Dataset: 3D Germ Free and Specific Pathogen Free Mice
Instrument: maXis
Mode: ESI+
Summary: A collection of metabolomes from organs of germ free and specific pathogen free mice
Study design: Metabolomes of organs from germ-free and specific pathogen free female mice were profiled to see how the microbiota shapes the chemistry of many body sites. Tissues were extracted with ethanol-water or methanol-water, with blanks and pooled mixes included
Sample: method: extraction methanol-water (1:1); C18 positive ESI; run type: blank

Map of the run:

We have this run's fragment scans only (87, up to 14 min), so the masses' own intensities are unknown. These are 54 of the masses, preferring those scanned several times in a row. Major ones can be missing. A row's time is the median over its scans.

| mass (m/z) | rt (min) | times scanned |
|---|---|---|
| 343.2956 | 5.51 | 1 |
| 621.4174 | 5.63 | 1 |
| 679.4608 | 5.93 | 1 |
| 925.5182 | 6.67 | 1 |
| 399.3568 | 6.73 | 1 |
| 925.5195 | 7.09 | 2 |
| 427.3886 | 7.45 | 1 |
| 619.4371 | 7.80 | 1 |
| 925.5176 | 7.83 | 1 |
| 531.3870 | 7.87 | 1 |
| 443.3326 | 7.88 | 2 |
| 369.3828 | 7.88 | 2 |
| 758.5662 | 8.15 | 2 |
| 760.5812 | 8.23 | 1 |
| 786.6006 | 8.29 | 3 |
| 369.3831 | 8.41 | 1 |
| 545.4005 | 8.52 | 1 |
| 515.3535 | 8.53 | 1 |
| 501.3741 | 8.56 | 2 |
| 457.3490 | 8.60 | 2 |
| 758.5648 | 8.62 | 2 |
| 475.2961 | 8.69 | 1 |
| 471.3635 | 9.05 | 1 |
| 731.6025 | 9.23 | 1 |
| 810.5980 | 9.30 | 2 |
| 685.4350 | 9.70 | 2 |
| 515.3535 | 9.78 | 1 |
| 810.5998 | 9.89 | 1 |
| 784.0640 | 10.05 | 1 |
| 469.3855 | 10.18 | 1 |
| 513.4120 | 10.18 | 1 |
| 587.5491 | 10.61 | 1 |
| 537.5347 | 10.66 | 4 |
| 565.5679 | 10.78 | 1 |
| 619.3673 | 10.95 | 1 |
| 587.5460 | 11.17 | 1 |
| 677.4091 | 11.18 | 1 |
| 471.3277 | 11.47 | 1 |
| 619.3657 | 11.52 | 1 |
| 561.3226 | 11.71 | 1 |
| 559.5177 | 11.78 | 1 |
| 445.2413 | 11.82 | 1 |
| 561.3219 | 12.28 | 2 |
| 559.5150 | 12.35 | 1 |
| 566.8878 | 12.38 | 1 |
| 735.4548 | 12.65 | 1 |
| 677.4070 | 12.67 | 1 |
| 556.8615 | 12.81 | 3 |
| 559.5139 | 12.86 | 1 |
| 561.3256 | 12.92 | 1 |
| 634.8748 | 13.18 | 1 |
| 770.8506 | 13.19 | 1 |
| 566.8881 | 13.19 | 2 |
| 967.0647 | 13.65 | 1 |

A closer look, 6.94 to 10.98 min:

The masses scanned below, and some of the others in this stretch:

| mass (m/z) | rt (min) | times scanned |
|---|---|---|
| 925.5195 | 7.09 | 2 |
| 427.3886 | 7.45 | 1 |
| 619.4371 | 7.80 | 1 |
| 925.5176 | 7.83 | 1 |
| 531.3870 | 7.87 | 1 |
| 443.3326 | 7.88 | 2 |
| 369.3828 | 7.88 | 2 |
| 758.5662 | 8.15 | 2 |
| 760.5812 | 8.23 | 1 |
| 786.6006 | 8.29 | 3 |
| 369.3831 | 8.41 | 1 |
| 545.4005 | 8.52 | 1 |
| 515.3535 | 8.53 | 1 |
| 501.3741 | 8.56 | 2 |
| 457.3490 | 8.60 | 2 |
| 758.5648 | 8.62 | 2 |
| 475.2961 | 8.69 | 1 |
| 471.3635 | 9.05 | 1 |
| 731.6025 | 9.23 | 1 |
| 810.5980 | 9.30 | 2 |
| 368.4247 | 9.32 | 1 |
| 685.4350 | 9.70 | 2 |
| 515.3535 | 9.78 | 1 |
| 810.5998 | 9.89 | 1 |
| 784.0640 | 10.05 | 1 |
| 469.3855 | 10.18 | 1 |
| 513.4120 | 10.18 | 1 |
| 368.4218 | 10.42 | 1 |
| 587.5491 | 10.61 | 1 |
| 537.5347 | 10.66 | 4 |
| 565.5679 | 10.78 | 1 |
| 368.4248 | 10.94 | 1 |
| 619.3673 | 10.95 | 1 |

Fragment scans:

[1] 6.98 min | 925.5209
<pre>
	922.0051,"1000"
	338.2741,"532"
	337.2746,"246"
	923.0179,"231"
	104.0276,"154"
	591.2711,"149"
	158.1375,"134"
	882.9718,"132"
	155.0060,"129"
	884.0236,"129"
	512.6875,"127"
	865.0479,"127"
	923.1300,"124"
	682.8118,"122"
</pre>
Tentative composition C45H83O15P2+. A better scan would help confirm this. Much of the strong signal is not assigned to this ion.

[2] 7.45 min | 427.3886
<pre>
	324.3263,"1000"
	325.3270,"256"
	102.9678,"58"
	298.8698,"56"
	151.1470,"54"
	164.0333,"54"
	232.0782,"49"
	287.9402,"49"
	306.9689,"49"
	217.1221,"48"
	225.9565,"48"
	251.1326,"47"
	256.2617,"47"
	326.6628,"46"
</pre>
C25H51N2O3+; most likely C25H50N2O3 as [M+H]+. No structure assigned.
Possible structures for C25H50N2O3 [M+H]+ (probability): carboxymethyl-dimethyl-[3-(octadecanoylamino)propyl]azanium, CCCCCCCCCCCCCCCCCC(=O)NCCC[N+](C)(C)CC(=O)[O-] 29%; CC(C)CCCCCCCCCCCCCCC(=O)NCCC[N+](C)(C)CC(=O)[O-] 5%; none of these 66%

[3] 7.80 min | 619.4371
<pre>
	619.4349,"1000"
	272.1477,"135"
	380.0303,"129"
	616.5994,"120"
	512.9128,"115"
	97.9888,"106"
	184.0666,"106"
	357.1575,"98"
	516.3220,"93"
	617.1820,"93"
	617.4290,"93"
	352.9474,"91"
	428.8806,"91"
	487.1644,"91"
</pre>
Tentative composition C31H64NaO10+. Another ion of the same compound would help confirm this.

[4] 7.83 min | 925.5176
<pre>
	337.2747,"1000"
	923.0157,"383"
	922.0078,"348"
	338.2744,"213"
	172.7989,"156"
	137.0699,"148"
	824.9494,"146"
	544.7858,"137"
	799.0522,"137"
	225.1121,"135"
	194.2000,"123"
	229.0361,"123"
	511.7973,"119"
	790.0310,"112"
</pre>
Assigned product ions: 337.2747 C21H37O3+, 225.1121 C12H17O4+. [M+H]+ of C45H82O15P2; probably CCCCCC=CCC=CCCCCCCCC(=O)OCC(O)COP(=O)(O)OCC(O)COP(=O)(O)OCC(O)COC(=O)CCCCCCCC=CCC=CCCCCC or a near isomer. Much of the strong signal is not assigned to this ion.

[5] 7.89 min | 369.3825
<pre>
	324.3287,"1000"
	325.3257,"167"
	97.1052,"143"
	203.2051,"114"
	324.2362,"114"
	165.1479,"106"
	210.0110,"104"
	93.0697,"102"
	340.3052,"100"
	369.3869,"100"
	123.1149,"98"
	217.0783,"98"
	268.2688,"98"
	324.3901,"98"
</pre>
Tentative composition C23H49N2O+.

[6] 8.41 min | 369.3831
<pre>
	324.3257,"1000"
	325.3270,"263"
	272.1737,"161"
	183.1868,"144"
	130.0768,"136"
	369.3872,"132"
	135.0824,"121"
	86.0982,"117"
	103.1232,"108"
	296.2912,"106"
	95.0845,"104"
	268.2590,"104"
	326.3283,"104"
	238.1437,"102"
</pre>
Mass differences fit C2H7N to 324.3257. Assigned ions: 324.3257 C21H42NO+, 103.1232 C5H15N2+. C23H49N2O+; most likely C23H48N2O as [M+H]+. No structure assigned.

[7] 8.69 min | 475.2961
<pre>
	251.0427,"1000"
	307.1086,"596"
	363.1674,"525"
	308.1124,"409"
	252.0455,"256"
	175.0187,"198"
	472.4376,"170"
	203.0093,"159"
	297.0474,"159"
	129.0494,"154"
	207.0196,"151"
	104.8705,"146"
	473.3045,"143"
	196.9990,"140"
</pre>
Assigned ions: 307.1086 C16H20O4P+, 207.0196 C10H8O3P+. Tentative composition C28H44O4P+. Much of the strong signal is not assigned to this ion.

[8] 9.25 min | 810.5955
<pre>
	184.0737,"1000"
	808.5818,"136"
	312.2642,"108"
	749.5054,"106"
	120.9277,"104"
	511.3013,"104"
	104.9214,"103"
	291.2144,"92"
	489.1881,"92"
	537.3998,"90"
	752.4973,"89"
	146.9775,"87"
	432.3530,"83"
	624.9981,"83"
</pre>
Likely the lipid PC 38:4 (C46H84NO8P, [M+H]+).

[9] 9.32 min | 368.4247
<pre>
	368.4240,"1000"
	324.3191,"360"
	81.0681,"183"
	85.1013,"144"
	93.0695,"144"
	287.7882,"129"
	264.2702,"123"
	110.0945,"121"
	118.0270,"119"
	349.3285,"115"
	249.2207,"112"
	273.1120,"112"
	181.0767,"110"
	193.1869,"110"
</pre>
Tentative composition C25H54N+. A better scan would help confirm this. Much of the strong signal is not assigned to this ion.

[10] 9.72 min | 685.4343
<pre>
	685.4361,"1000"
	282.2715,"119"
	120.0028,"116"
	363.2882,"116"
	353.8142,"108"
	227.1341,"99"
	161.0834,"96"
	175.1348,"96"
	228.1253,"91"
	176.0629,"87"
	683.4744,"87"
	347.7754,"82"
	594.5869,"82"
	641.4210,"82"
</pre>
The ion is C42H63NaO4P+. Another ion of the same compound would help confirm this.

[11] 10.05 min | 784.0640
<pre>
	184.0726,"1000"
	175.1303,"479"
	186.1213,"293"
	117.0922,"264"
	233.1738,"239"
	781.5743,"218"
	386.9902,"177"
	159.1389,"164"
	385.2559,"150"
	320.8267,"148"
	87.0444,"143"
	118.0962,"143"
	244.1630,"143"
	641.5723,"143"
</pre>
No annotation.

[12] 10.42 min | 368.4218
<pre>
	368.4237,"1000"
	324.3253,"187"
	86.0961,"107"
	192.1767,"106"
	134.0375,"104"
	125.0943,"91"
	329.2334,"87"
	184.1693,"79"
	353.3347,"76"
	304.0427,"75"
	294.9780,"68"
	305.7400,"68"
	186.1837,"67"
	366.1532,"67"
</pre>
No confident match or formula.

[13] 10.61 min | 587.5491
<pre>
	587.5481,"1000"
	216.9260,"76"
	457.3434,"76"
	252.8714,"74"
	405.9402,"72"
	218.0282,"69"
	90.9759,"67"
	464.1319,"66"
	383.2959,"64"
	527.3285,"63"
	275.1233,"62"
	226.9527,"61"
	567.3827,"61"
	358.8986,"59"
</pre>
Tentative composition C36H72N2NaO2+. Another ion of the same compound would help confirm this.

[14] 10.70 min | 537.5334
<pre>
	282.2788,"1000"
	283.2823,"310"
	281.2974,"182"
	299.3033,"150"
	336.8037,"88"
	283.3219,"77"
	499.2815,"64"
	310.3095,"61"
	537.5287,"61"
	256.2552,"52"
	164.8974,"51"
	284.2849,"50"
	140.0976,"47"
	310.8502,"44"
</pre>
Fragment formulas: 310.3095 C20H40NO+, 282.2788 C18H36NO+. Tentative composition C34H69N2O2+.
Possible structures for C34H68N2O2 [M+H]+ (probability): N-[2-(hexadecanoylamino)ethyl]hexadecanamide, CCCCCCCCCCCCCCCC(=O)NCCNC(=O)CCCCCCCCCCCCCCC 32%; 2-hexyl-N-[2-(2-hexyldecanoylamino)ethyl]decanamide, CCCCCCCCC(CCCCCC)C(=O)NCCNC(=O)C(CCCCCC)CCCCCCCC 3%; none of these 65%

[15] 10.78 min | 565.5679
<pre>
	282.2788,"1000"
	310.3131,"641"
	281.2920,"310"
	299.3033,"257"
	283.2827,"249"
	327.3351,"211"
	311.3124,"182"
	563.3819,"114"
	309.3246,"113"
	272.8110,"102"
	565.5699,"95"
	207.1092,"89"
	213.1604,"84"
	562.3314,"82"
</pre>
The ion is C36H73N2O2+. A better scan would help confirm this.

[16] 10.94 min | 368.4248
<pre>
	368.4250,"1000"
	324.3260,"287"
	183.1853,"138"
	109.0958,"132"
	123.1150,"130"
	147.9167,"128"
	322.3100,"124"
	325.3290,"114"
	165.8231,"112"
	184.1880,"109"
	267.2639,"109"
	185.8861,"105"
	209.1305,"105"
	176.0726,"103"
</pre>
Tentative composition C25H54N+. A better scan would help confirm this. Much of the strong signal is not assigned to this ion.

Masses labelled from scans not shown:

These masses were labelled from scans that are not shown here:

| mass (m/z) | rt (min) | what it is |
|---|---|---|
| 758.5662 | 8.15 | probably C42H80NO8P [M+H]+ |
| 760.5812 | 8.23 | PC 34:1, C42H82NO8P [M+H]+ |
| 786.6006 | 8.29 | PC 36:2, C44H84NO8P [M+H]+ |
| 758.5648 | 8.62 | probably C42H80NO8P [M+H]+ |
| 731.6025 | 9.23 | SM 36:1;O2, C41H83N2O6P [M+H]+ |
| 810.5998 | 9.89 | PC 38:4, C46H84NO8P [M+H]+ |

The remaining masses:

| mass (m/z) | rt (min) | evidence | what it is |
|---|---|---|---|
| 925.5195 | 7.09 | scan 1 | tentatively C45H83O15P2+ (the spectrum may be mixed) |
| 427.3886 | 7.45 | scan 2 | probably C25H50N2O3 [M+H]+ |
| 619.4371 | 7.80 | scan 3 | tentatively C31H64NaO10+ |
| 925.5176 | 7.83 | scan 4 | likely CCCCCC=CCC=CCCCCCCCC(=O)OCC(O)COP(=O)(O)OCC(O)COP(=O)(O)OCC(O)COC(=O)CCCCCCCC=CCC=CCCCCC or an isomer, C45H82O15P2 [M+H]+ (the spectrum may be mixed) |
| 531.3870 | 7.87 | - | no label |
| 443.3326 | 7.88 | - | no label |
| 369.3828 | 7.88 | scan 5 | tentatively C23H49N2O+ |
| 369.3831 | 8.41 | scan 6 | probably C23H48N2O [M+H]+ |
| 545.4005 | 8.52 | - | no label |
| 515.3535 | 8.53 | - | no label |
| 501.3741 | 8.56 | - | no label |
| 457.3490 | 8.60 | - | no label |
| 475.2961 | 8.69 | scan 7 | tentatively C28H44O4P+ (the spectrum may be mixed) |
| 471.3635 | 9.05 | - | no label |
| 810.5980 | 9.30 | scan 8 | likely PC 38:4, C46H84NO8P [M+H]+ |
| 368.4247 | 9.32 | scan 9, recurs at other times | tentatively C25H54N+ (the spectrum may be mixed) (perhaps background, or a peak's tail) |
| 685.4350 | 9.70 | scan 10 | probably C42H63NaO4P+ |
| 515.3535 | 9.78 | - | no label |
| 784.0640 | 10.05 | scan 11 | no label |
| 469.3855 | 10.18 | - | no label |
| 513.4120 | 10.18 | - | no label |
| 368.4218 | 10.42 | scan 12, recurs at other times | no label (perhaps background, or a peak's tail) |
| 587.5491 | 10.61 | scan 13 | tentatively C36H72N2NaO2+ |
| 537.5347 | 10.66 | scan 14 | tentatively C34H69N2O2+ |
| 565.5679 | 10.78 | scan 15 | probably C36H73N2O2+ |
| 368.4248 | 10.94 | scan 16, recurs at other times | tentatively C25H54N+ (the spectrum may be mixed) (perhaps background, or a peak's tail) |
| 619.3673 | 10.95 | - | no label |